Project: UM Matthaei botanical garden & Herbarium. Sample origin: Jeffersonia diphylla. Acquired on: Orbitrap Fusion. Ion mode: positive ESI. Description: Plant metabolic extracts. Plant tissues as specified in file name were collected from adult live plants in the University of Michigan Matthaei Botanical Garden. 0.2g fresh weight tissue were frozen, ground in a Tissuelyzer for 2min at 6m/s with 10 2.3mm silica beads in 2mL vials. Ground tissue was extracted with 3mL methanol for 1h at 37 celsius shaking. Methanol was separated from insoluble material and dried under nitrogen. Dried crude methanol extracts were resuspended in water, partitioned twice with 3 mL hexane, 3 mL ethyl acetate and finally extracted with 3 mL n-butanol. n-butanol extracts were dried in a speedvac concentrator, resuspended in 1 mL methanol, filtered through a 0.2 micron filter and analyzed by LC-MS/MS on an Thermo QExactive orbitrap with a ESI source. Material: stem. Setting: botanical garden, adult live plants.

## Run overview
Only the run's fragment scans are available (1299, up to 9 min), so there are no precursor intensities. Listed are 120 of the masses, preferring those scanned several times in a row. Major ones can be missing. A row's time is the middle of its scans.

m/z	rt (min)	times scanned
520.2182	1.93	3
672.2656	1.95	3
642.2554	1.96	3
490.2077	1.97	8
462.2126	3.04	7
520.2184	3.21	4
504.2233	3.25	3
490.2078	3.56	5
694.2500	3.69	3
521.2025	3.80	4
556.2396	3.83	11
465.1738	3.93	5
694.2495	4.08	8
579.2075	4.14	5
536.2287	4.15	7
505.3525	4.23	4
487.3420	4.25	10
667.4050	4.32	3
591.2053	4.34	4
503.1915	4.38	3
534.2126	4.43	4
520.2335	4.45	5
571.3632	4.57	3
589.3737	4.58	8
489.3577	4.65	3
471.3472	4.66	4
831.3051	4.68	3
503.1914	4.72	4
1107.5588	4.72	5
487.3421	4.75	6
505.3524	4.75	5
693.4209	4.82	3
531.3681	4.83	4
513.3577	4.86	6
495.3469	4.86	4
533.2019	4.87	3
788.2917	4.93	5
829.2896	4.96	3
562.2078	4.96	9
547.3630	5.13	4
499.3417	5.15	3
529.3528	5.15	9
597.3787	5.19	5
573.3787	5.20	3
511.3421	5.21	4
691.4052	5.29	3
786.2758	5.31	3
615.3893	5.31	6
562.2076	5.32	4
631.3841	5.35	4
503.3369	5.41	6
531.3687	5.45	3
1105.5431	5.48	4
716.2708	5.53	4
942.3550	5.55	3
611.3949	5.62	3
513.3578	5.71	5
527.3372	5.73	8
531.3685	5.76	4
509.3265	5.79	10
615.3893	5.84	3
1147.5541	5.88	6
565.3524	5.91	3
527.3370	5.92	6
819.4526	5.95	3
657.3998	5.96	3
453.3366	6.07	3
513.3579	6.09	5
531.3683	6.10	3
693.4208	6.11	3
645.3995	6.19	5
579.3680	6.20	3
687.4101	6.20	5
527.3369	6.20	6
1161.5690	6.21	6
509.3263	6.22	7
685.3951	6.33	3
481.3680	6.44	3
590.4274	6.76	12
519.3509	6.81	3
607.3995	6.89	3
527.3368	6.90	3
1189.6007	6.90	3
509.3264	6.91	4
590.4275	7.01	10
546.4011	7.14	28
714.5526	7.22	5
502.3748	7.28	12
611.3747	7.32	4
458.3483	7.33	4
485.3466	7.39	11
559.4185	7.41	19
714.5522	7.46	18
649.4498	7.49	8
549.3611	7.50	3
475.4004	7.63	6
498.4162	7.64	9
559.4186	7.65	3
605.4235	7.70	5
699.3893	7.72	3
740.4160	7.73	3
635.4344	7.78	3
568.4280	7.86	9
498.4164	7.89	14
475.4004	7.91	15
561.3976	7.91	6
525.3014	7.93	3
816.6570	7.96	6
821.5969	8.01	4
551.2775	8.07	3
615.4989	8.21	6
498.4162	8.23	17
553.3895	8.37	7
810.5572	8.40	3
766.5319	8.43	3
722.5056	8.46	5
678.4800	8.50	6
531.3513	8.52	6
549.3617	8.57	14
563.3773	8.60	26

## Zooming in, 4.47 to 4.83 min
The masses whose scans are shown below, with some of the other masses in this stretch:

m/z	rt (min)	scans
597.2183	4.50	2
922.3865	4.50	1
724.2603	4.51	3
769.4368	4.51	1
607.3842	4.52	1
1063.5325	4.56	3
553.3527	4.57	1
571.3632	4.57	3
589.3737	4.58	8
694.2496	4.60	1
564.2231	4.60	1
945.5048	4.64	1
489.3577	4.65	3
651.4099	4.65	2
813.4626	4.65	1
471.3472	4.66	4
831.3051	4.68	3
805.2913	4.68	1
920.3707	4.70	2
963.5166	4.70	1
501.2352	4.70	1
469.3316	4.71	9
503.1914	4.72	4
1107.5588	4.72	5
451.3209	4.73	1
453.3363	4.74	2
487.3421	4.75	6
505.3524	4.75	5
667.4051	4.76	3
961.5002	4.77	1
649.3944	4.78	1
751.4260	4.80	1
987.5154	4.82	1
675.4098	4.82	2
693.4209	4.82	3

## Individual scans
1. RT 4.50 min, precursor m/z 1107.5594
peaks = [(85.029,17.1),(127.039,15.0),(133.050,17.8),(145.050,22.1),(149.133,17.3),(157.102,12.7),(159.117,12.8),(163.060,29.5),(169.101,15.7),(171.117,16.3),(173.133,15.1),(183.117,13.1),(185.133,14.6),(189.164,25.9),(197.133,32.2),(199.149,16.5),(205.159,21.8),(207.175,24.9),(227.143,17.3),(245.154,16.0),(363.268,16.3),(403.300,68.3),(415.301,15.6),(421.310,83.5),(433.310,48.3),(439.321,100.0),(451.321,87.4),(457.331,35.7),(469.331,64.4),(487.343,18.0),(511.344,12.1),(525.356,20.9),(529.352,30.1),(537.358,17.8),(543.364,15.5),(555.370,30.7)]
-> Ion formula C53H87O24+; adduct and structure open.
Peaks: 85.029 = C4H5O2+; 127.039 = C6H7O3+; 133.050 = C5H9O4+; 145.050 = C6H9O4+; 157.102 = C12H13+; 163.060 = C6H11O5+; 169.101 = C13H13+; 171.117 = C13H15+; 183.117 = C14H15+; 185.133 = C14H17+; 197.133 = C15H17+; 199.149 = C15H19+; 205.159 = C14H21O+; 207.175 = C14H23O+; 227.143 = C16H19O+; 245.154 = C16H21O2+; 363.268 = C26H35O+; 403.300 = C29H39O+; 415.301 = C30H39O+; 421.310 = C29H41O2+; 433.310 = C30H41O2+; 439.321 = C29H43O3+; 451.321 = C30H43O3+; 457.331 = C29H45O4+; 469.331 = C30H45O4+; 487.343 = C30H47O5+; 511.344 = C32H47O5+

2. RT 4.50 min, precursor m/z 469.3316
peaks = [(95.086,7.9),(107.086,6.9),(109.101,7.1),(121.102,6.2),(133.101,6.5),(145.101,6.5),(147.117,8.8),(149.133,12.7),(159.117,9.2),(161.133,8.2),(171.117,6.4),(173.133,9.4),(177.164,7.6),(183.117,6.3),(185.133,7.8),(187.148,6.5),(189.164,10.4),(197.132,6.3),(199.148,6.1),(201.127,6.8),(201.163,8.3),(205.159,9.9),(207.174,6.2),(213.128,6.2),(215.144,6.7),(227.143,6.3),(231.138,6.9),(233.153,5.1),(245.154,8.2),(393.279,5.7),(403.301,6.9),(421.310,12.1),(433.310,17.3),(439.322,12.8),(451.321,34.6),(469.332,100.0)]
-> Ion formula C30H45O4+; adduct and structure open.
Peaks: 95.086 = C7H11+; 107.086 = C8H11+; 109.101 = C8H13+; 121.102 = C9H13+; 133.101 = C10H13+; 145.101 = C11H13+; 147.117 = C11H15+; 161.133 = C12H17+; 171.117 = C13H15+; 177.164 = C13H21+; 183.117 = C14H15+; 185.133 = C14H17+; 187.148 = C14H19+; 197.132 = C15H17+; 199.148 = C15H19+; 201.127 = C14H17O+; 201.163 = C15H21+; 205.159 = C14H21O+; 207.174 = C14H23O+; 213.128 = C15H17O+; 215.144 = C15H19O+; 227.143 = C16H19O+; 231.138 = C15H19O2+; 233.153 = C15H21O2+; 245.154 = C16H21O2+; 393.279 = C27H37O2+ loss of C3H8O2; 403.301 = C29H39O+; 421.310 = C29H41O2+ loss of CH4O2; 433.310 = C30H41O2+ loss of 2 H2O; 439.322 = C29H43O3+ loss of CH2O; 451.321 = C30H43O3+ loss of H2O; 469.332 = C30H45O4+ (precursor)

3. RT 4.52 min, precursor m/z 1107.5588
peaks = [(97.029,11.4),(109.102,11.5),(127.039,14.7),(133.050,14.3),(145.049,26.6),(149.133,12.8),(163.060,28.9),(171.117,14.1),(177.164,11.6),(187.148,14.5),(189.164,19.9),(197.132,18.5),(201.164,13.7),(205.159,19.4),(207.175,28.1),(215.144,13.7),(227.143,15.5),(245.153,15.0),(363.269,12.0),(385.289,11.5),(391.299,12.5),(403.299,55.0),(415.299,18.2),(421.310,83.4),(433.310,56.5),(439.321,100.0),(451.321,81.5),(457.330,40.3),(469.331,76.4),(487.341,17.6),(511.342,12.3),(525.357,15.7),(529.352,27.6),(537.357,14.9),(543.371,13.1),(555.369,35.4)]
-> Ion formula C53H87O24+; adduct and structure open.
Peaks: 97.029 = C5H5O2+; 109.102 = C8H13+; 127.039 = C6H7O3+; 133.050 = C5H9O4+; 145.049 = C6H9O4+; 163.060 = C6H11O5+; 171.117 = C13H15+; 177.164 = C13H21+; 187.148 = C14H19+; 197.132 = C15H17+; 201.164 = C15H21+; 205.159 = C14H21O+; 207.175 = C14H23O+; 215.144 = C15H19O+; 227.143 = C16H19O+; 245.153 = C16H21O2+; 363.269 = C26H35O+; 385.289 = C29H37+; 391.299 = C28H39O+; 403.299 = C29H39O+; 415.299 = C30H39O+; 421.310 = C29H41O2+; 433.310 = C30H41O2+; 439.321 = C29H43O3+; 451.321 = C30H43O3+; 457.330 = C29H45O4+; 469.331 = C30H45O4+; 487.341 = C30H47O5+; 511.342 = C32H47O5+

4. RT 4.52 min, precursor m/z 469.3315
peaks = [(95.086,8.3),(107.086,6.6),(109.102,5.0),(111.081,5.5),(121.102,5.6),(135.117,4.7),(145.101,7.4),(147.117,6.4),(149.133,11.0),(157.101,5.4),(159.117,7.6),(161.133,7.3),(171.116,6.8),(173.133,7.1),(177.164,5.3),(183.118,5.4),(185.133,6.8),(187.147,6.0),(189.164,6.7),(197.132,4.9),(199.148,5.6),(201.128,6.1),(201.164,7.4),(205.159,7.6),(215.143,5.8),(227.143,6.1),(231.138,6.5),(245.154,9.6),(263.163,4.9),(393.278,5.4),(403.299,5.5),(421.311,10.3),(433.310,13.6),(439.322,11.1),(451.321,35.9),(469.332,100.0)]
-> Ion formula C30H45O4+; adduct and structure open.
Peaks: 95.086 = C7H11+; 107.086 = C8H11+; 109.102 = C8H13+; 111.081 = C7H11O+; 121.102 = C9H13+; 135.117 = C10H15+; 145.101 = C11H13+; 147.117 = C11H15+; 157.101 = C12H13+; 161.133 = C12H17+; 171.116 = C13H15+; 177.164 = C13H21+; 183.118 = C14H15+; 185.133 = C14H17+; 187.147 = C14H19+; 197.132 = C15H17+; 199.148 = C15H19+; 201.128 = C14H17O+; 201.164 = C15H21+; 205.159 = C14H21O+; 215.143 = C15H19O+; 227.143 = C16H19O+; 231.138 = C15H19O2+; 245.154 = C16H21O2+; 393.278 = C27H37O2+ loss of C3H8O2; 403.299 = C29H39O+; 421.311 = C29H41O2+ loss of CH4O2; 433.310 = C30H41O2+ loss of 2 H2O; 439.322 = C29H43O3+ loss of CH2O; 451.321 = C30H43O3+ loss of H2O; 469.332 = C30H45O4+ (precursor)

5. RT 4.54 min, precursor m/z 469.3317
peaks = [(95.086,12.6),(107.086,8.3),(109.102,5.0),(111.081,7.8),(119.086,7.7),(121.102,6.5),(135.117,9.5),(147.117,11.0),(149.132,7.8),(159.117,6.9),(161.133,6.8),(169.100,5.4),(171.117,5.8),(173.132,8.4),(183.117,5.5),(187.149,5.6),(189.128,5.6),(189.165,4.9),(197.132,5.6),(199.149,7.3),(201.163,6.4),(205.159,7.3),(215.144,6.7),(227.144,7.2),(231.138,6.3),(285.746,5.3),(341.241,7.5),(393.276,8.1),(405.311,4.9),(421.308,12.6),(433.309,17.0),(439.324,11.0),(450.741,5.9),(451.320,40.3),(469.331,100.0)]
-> Ion formula C30H45O4+; adduct and structure open.
Peaks: 95.086 = C7H11+; 107.086 = C8H11+; 109.102 = C8H13+; 111.081 = C7H11O+; 119.086 = C9H11+; 121.102 = C9H13+; 135.117 = C10H15+; 147.117 = C11H15+; 161.133 = C12H17+; 171.117 = C13H15+; 183.117 = C14H15+; 187.149 = C14H19+; 189.128 = C13H17O+; 199.149 = C15H19+; 201.163 = C15H21+; 205.159 = C14H21O+; 215.144 = C15H19O+; 227.144 = C16H19O+; 231.138 = C15H19O2+; 433.309 = C30H41O2+ loss of 2 H2O; 451.320 = C30H43O3+ loss of H2O; 469.331 = C30H45O4+ (precursor)

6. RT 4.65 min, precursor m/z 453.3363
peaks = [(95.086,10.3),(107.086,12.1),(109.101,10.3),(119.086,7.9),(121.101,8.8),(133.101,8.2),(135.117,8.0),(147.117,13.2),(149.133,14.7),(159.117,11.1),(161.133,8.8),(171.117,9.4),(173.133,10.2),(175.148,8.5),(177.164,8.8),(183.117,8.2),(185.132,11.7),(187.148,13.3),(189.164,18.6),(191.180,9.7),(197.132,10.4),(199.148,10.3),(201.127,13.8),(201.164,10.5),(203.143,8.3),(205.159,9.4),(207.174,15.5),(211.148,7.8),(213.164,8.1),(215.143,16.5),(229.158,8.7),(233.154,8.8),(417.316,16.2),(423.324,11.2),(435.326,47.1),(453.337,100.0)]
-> Ion formula C30H45O3+; adduct and structure open.
Peaks: 95.086 = C7H11+; 107.086 = C8H11+; 109.101 = C8H13+; 119.086 = C9H11+; 121.101 = C9H13+; 133.101 = C10H13+; 135.117 = C10H15+; 147.117 = C11H15+; 161.133 = C12H17+; 171.117 = C13H15+; 175.148 = C13H19+; 177.164 = C13H21+; 183.117 = C14H15+; 185.132 = C14H17+; 187.148 = C14H19+; 191.180 = C14H23+; 197.132 = C15H17+; 199.148 = C15H19+; 201.127 = C14H17O+; 201.164 = C15H21+; 203.143 = C14H19O+; 205.159 = C14H21O+; 207.174 = C14H23O+; 211.148 = C16H19+; 213.164 = C16H21+; 215.143 = C15H19O+; 229.158 = C16H21O+; 233.154 = C15H21O2+; 417.316 = C30H41O+ loss of 2 H2O; 423.324 = C29H43O2+ loss of CH2O; 435.326 = C30H43O2+ loss of H2O; 453.337 = C30H45O3+ (precursor)

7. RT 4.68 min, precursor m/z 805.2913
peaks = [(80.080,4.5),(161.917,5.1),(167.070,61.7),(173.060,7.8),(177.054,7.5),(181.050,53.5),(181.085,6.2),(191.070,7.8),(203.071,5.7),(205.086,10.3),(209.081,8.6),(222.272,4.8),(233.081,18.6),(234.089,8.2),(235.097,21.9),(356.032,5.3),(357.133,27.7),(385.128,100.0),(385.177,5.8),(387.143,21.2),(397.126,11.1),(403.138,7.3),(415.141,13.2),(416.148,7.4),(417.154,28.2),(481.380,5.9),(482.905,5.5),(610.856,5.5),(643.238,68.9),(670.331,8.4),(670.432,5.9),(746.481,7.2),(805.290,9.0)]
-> Ion formula C39H49O18+; adduct and structure open. Likely class: Lignan glycosides.
Peaks: 167.070 = C9H11O3+; 173.060 = C11H9O2+; 181.050 = C9H9O4+; 191.070 = C11H11O3+; 203.071 = C12H11O3+; 205.086 = C12H13O3+; 209.081 = C11H13O4+; 233.081 = C13H13O4+; 235.097 = C13H15O4+; 357.133 = C20H21O6+; 385.128 = C21H21O7+; 387.143 = C21H23O7+; 403.138 = C21H23O8+; 415.141 = C22H23O8+; 417.154 = C22H25O8+; 643.238 = C33H39O13+; 805.290 = C39H49O18+ (precursor)

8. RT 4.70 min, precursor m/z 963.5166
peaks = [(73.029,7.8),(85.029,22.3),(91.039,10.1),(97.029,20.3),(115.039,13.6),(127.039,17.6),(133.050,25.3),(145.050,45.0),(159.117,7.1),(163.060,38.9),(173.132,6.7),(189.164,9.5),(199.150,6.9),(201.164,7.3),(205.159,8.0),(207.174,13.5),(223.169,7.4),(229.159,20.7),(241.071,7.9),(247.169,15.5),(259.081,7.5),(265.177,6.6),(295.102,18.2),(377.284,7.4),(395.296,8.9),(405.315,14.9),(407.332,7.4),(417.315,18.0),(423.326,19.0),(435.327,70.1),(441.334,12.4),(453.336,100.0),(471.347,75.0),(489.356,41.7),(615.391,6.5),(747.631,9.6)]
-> Tentatively CC1(C)CC2C3=CCC4C5(C)CCC(OC6OC(COC7OCC(O)C(O)C7O)C(O)C(O)C6OC6OC(CO)C(O)C(O)C6O)C(C)(C)C5CCC4(C)C3(C)C(O)C(O)C2(CO)C(O)C1O or a related isomer (C47H78O20, [M+H]+). Likely class: Prenol lipids.
Peaks: 73.029 = C3H5O2+; 85.029 = C4H5O2+; 91.039 = C3H7O3+; 97.029 = C5H5O2+; 115.039 = C5H7O3+; 127.039 = C6H7O3+; 133.050 = C5H9O4+; 145.050 = C6H9O4+; 163.060 = C6H11O5+; 201.164 = C15H21+; 205.159 = C14H21O+; 207.174 = C14H23O+; 223.169 = C14H23O2+; 229.159 = C16H21O+; 241.071 = C11H13O6+; 247.169 = C16H23O2+; 259.081 = C11H15O7+; 295.102 = C11H19O9+; 377.284 = C27H37O+; 395.296 = C27H39O2+; 405.315 = C29H41O+; 407.332 = C29H43O+; 417.315 = C30H41O+; 423.326 = C29H43O2+; 435.327 = C30H43O2+; 453.336 = C30H45O3+; 471.347 = C30H47O4+; 489.356 = C30H49O5+; 615.391 = C36H55O8+

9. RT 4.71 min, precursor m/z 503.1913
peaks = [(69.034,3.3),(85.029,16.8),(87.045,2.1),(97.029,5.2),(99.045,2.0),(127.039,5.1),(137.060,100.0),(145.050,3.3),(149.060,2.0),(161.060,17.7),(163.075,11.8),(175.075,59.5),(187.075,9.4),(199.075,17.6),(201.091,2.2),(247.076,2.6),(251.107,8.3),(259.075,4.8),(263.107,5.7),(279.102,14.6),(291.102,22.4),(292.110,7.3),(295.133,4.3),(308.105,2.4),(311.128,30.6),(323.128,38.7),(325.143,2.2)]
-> Ion formula C26H31O10+; adduct and structure open.
Peaks: 85.029 = C4H5O2+; 97.029 = C5H5O2+; 127.039 = C6H7O3+; 137.060 = C8H9O2+; 161.060 = C10H9O2+; 163.075 = C10H11O2+; 175.075 = C11H11O2+; 187.075 = C12H11O2+; 199.075 = C13H11O2+; 251.107 = C17H15O2+; 259.075 = C18H11O2+; 263.107 = C18H15O2+; 279.102 = C18H15O3+; 291.102 = C19H15O3+; 295.133 = C19H19O3+; 311.128 = C19H19O4+; 323.128 = C20H19O4+

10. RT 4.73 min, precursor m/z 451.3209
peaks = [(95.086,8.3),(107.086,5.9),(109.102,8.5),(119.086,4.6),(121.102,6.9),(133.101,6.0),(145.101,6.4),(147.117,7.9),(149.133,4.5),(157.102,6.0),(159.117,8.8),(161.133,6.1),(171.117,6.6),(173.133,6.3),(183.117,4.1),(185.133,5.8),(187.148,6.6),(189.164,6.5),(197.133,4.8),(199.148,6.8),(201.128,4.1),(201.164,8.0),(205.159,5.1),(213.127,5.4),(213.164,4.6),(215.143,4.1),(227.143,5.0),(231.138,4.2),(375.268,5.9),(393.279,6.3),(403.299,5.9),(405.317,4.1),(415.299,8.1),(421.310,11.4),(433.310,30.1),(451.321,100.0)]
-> Ion formula C30H43O3+; adduct and structure open. May be an in-source fragment.
Peaks: 95.086 = C7H11+; 107.086 = C8H11+; 109.102 = C8H13+; 119.086 = C9H11+; 121.102 = C9H13+; 133.101 = C10H13+; 145.101 = C11H13+; 147.117 = C11H15+; 157.102 = C12H13+; 161.133 = C12H17+; 171.117 = C13H15+; 183.117 = C14H15+; 185.133 = C14H17+; 187.148 = C14H19+; 197.133 = C15H17+; 199.148 = C15H19+; 201.128 = C14H17O+; 201.164 = C15H21+; 205.159 = C14H21O+; 213.127 = C15H17O+; 213.164 = C16H21+; 215.143 = C15H19O+; 227.143 = C16H19O+; 231.138 = C15H19O2+; 375.268 = C27H35O+ loss of C3H8O2; 393.279 = C27H37O2+ loss of C3H6O; 403.299 = C29H39O+ loss of CH4O2; 405.317 = C29H41O+ loss of CH2O2; 415.299 = C30H39O+ loss of 2 H2O; 421.310 = C29H41O2+ loss of CH2O; 433.310 = C30H41O2+ loss of H2O; 451.321 = C30H43O3+ (precursor)

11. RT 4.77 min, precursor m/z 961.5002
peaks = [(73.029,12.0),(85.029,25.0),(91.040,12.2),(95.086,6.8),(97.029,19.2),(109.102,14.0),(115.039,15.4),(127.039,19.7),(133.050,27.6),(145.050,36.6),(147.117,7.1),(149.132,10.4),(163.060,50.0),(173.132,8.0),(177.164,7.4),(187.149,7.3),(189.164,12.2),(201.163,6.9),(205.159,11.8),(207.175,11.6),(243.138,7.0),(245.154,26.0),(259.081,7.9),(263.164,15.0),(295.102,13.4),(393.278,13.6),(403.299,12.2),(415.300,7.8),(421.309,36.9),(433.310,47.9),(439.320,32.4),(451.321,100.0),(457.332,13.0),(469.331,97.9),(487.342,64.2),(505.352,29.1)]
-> C47H77O20+; most likely C47H76O20 as [M+H]+. No structure assigned.
Peaks: 73.029 = C3H5O2+; 85.029 = C4H5O2+; 91.040 = C3H7O3+; 95.086 = C7H11+; 97.029 = C5H5O2+; 109.102 = C8H13+; 115.039 = C5H7O3+; 127.039 = C6H7O3+; 133.050 = C5H9O4+; 145.050 = C6H9O4+; 147.117 = C11H15+; 163.060 = C6H11O5+; 177.164 = C13H21+; 187.149 = C14H19+; 201.163 = C15H21+; 205.159 = C14H21O+; 207.175 = C14H23O+; 243.138 = C16H19O2+; 245.154 = C16H21O2+; 259.081 = C11H15O7+; 263.164 = C16H23O3+; 295.102 = C11H19O9+; 393.278 = C27H37O2+; 403.299 = C29H39O+; 415.300 = C30H39O+; 421.309 = C29H41O2+; 433.310 = C30H41O2+; 439.320 = C29H43O3+; 451.321 = C30H43O3+; 457.332 = C29H45O4+; 469.331 = C30H45O4+; 487.342 = C30H47O5+; 505.352 = C30H49O6+

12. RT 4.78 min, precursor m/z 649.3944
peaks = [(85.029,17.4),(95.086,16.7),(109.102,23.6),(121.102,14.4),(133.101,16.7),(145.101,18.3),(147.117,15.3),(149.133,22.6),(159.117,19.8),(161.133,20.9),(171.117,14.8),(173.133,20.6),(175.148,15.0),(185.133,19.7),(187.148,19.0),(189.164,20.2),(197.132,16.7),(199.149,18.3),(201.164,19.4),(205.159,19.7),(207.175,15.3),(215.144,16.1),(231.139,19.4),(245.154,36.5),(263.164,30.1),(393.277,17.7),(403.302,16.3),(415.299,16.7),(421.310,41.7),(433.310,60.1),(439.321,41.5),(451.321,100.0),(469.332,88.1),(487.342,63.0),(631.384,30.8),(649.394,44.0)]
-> Ion formula C36H57O10+; adduct and structure open. Likely class: Prenol lipids.
Peaks: 85.029 = C4H5O2+; 95.086 = C7H11+; 109.102 = C8H13+; 121.102 = C9H13+; 133.101 = C10H13+; 145.101 = C11H13+; 147.117 = C11H15+; 161.133 = C12H17+; 171.117 = C13H15+; 175.148 = C13H19+; 185.133 = C14H17+; 187.148 = C14H19+; 197.132 = C15H17+; 199.149 = C15H19+; 201.164 = C15H21+; 205.159 = C14H21O+; 207.175 = C14H23O+; 215.144 = C15H19O+; 231.139 = C15H19O2+; 245.154 = C16H21O2+; 263.164 = C16H23O3+; 421.310 = C29H41O2+; 439.321 = C29H43O3+; 451.321 = C30H43O3+; 469.332 = C30H45O4+; 487.342 = C30H47O5+; 631.384 = C36H55O9+ loss of H2O; 649.394 = C36H57O10+ (precursor)

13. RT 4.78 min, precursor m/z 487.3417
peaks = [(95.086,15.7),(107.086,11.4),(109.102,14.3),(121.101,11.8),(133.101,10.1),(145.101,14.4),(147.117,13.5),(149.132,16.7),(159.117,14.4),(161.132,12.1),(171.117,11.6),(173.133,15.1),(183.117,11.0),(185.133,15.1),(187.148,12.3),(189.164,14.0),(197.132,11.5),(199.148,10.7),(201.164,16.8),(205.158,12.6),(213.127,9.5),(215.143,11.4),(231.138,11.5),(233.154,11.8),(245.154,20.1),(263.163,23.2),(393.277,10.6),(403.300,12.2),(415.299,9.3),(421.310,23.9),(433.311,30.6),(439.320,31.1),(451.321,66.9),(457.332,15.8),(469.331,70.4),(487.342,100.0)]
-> Ion formula C30H47O5+; adduct and structure open.
Peaks: 95.086 = C7H11+; 107.086 = C8H11+; 109.102 = C8H13+; 121.101 = C9H13+; 133.101 = C10H13+; 145.101 = C11H13+; 147.117 = C11H15+; 161.132 = C12H17+; 171.117 = C13H15+; 183.117 = C14H15+; 185.133 = C14H17+; 187.148 = C14H19+; 197.132 = C15H17+; 199.148 = C15H19+; 201.164 = C15H21+; 205.158 = C14H21O+; 213.127 = C15H17O+; 215.143 = C15H19O+; 231.138 = C15H19O2+; 233.154 = C15H21O2+; 245.154 = C16H21O2+; 403.300 = C29H39O+; 415.299 = C30H39O+; 421.310 = C29H41O2+; 433.311 = C30H41O2+ loss of 3 H2O; 439.320 = C29H43O3+ loss of CH4O2; 451.321 = C30H43O3+ loss of 2 H2O; 457.332 = C29H45O4+ loss of CH2O; 469.331 = C30H45O4+ loss of H2O; 487.342 = C30H47O5+ (precursor)

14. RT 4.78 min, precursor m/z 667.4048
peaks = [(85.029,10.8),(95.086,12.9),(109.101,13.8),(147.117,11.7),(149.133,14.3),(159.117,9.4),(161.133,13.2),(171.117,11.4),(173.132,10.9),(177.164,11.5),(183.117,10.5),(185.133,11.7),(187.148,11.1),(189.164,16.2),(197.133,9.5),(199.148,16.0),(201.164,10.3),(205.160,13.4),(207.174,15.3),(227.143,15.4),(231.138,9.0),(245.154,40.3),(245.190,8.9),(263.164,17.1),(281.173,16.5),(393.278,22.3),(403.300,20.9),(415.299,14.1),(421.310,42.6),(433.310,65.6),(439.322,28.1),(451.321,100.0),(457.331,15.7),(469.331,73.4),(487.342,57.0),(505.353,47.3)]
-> Ion formula C36H59O11+; adduct and structure open. Likely class: Prenol lipids.
Peaks: 85.029 = C4H5O2+; 95.086 = C7H11+; 109.101 = C8H13+; 147.117 = C11H15+; 161.133 = C12H17+; 171.117 = C13H15+; 177.164 = C13H21+; 183.117 = C14H15+; 185.133 = C14H17+; 187.148 = C14H19+; 197.133 = C15H17+; 199.148 = C15H19+; 201.164 = C15H21+; 205.160 = C14H21O+; 207.174 = C14H23O+; 227.143 = C16H19O+; 231.138 = C15H19O2+; 245.154 = C16H21O2+; 245.190 = C17H25O+; 263.164 = C16H23O3+; 439.322 = C29H43O3+; 457.331 = C29H45O4+; 469.331 = C30H45O4+; 487.342 = C30H47O5+; 505.353 = C30H49O6+

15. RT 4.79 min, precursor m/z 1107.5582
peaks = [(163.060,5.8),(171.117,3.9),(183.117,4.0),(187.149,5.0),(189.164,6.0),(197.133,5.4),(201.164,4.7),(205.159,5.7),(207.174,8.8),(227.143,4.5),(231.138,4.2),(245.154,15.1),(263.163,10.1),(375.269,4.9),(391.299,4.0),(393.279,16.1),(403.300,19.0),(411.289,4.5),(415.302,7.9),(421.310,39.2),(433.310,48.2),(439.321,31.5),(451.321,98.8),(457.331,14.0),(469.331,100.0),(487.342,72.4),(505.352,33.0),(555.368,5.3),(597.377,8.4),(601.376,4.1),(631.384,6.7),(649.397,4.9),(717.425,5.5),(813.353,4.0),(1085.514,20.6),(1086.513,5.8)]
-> C53H87O24+; most likely C53H86O24 as [M+H]+. No structure assigned.
Peaks: 163.060 = C6H11O5+; 183.117 = C14H15+; 187.149 = C14H19+; 197.133 = C15H17+; 201.164 = C15H21+; 205.159 = C14H21O+; 207.174 = C14H23O+; 227.143 = C16H19O+; 231.138 = C15H19O2+; 245.154 = C16H21O2+; 263.163 = C16H23O3+; 375.269 = C27H35O+; 391.299 = C28H39O+; 393.279 = C27H37O2+; 403.300 = C29H39O+; 411.289 = C27H39O3+; 421.310 = C29H41O2+; 433.310 = C30H41O2+; 439.321 = C29H43O3+; 451.321 = C30H43O3+; 457.331 = C29H45O4+; 469.331 = C30H45O4+; 487.342 = C30H47O5+; 505.352 = C30H49O6+; 631.384 = C36H55O9+; 649.397 = C36H57O10+; 813.353 = C39H57O18+

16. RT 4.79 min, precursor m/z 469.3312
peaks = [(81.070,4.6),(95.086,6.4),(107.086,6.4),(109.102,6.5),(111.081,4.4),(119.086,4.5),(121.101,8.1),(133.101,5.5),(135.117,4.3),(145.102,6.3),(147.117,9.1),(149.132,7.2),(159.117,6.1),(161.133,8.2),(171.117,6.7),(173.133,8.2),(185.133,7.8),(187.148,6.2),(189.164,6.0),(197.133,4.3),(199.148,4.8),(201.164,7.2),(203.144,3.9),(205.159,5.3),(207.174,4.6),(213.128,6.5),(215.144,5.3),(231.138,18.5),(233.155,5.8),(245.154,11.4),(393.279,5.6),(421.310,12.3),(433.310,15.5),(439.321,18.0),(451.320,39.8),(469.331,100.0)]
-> Ion formula C30H45O4+; adduct and structure open.
Peaks: 81.070 = C6H9+; 95.086 = C7H11+; 107.086 = C8H11+; 109.102 = C8H13+; 111.081 = C7H11O+; 119.086 = C9H11+; 121.101 = C9H13+; 133.101 = C10H13+; 135.117 = C10H15+; 145.102 = C11H13+; 147.117 = C11H15+; 161.133 = C12H17+; 171.117 = C13H15+; 185.133 = C14H17+; 187.148 = C14H19+; 197.133 = C15H17+; 199.148 = C15H19+; 201.164 = C15H21+; 203.144 = C14H19O+; 205.159 = C14H21O+; 207.174 = C14H23O+; 213.128 = C15H17O+; 215.144 = C15H19O+; 231.138 = C15H19O2+; 233.155 = C15H21O2+; 245.154 = C16H21O2+; 393.279 = C27H37O2+ loss of C3H8O2; 421.310 = C29H41O2+ loss of CH4O2; 433.310 = C30H41O2+ loss of 2 H2O; 439.321 = C29H43O3+ loss of CH2O; 451.320 = C30H43O3+ loss of H2O; 469.331 = C30H45O4+ (precursor)

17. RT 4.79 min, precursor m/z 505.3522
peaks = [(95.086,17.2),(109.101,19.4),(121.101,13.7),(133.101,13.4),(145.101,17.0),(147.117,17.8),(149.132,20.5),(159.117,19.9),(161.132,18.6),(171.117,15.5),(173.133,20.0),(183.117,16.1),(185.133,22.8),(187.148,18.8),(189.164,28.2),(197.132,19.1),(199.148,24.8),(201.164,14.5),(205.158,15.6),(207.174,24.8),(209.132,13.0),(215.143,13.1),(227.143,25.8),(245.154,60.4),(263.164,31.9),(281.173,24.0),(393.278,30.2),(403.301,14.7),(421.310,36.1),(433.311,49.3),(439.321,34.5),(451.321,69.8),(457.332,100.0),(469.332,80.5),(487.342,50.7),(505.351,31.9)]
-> Ion formula C30H49O6+; adduct and structure open.
Peaks: 95.086 = C7H11+; 109.101 = C8H13+; 121.101 = C9H13+; 133.101 = C10H13+; 145.101 = C11H13+; 147.117 = C11H15+; 161.132 = C12H17+; 171.117 = C13H15+; 183.117 = C14H15+; 185.133 = C14H17+; 187.148 = C14H19+; 197.132 = C15H17+; 199.148 = C15H19+; 201.164 = C15H21+; 205.158 = C14H21O+; 207.174 = C14H23O+; 209.132 = C16H17+; 215.143 = C15H19O+; 227.143 = C16H19O+; 245.154 = C16H21O2+; 263.164 = C16H23O3+; 393.278 = C27H37O2+; 403.301 = C29H39O+; 421.310 = C29H41O2+; 433.311 = C30H41O2+; 439.321 = C29H43O3+; 451.321 = C30H43O3+ loss of 3 H2O; 457.332 = C29H45O4+ loss of CH4O2; 469.332 = C30H45O4+ loss of 2 H2O; 487.342 = C30H47O5+ loss of H2O; 505.351 = C30H49O6+ (precursor)

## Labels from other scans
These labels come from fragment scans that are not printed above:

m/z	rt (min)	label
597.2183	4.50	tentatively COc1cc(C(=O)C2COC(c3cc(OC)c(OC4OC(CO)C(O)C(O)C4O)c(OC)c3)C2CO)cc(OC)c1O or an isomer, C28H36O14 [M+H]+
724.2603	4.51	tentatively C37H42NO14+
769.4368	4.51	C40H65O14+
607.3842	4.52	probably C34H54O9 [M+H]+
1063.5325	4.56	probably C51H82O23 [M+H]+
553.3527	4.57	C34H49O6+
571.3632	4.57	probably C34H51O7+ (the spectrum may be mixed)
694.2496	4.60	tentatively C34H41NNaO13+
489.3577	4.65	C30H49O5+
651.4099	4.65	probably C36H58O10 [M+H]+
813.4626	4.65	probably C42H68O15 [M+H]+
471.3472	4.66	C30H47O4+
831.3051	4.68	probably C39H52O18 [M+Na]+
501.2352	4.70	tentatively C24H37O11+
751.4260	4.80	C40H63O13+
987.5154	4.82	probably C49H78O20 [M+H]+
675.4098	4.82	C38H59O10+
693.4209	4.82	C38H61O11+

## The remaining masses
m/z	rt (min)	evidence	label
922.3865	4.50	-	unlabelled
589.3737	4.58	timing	probably [M+H-H2O]+ of the molecule that gives 607.3842 (C34H54O9)
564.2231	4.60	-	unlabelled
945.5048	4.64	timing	probably [M+H-H2O]+ of the molecule that gives 963.5166 (C47H78O20)
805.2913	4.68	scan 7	C39H49O18+
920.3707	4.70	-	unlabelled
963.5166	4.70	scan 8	tentatively CC1(C)CC2C3=CCC4C5(C)CCC(OC6OC(COC7OCC(O)C(O)C7O)C(O)C(O)C6OC6OC(CO)C(O)C(O)C6O)C(C)(C)C5CCC4(C)C3(C)C(O)C(O)C2(CO)C(O)C1O or an isomer, C47H78O20 [M+H]+
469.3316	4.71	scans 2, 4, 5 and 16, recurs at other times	C30H45O4+ (perhaps background, or a peak's tail)
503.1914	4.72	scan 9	C26H31O10+
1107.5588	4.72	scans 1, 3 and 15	probably C53H86O24 [M+H]+
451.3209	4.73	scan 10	C30H43O3+
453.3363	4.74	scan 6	C30H45O3+
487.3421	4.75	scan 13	C30H47O5+
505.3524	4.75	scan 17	C30H49O6+
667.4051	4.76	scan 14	C36H59O11+
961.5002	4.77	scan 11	probably C47H76O20 [M+H]+
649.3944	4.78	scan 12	C36H57O10+

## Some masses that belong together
- At 4.52 min, 2 masses probably come from one molecule, C34H54O9: 607.3842 [M+H]+ and 589.3737 [M+H-H2O]+.
- At 4.70 min, 2 masses probably come from one molecule, tentatively CC1(C)CC2C3=CCC4C5(C)CCC(OC6OC(COC7OCC(O)C(O)C7O)C(O)C(O)C6OC6OC(CO)C(O)C(O)C6O)C(C)(C)C5CCC4(C)C3(C)C(O)C(O)C2(CO)C(O)C1O or an isomer (C47H78O20): 963.5166 [M+H]+ and 945.5048 [M+H-H2O]+.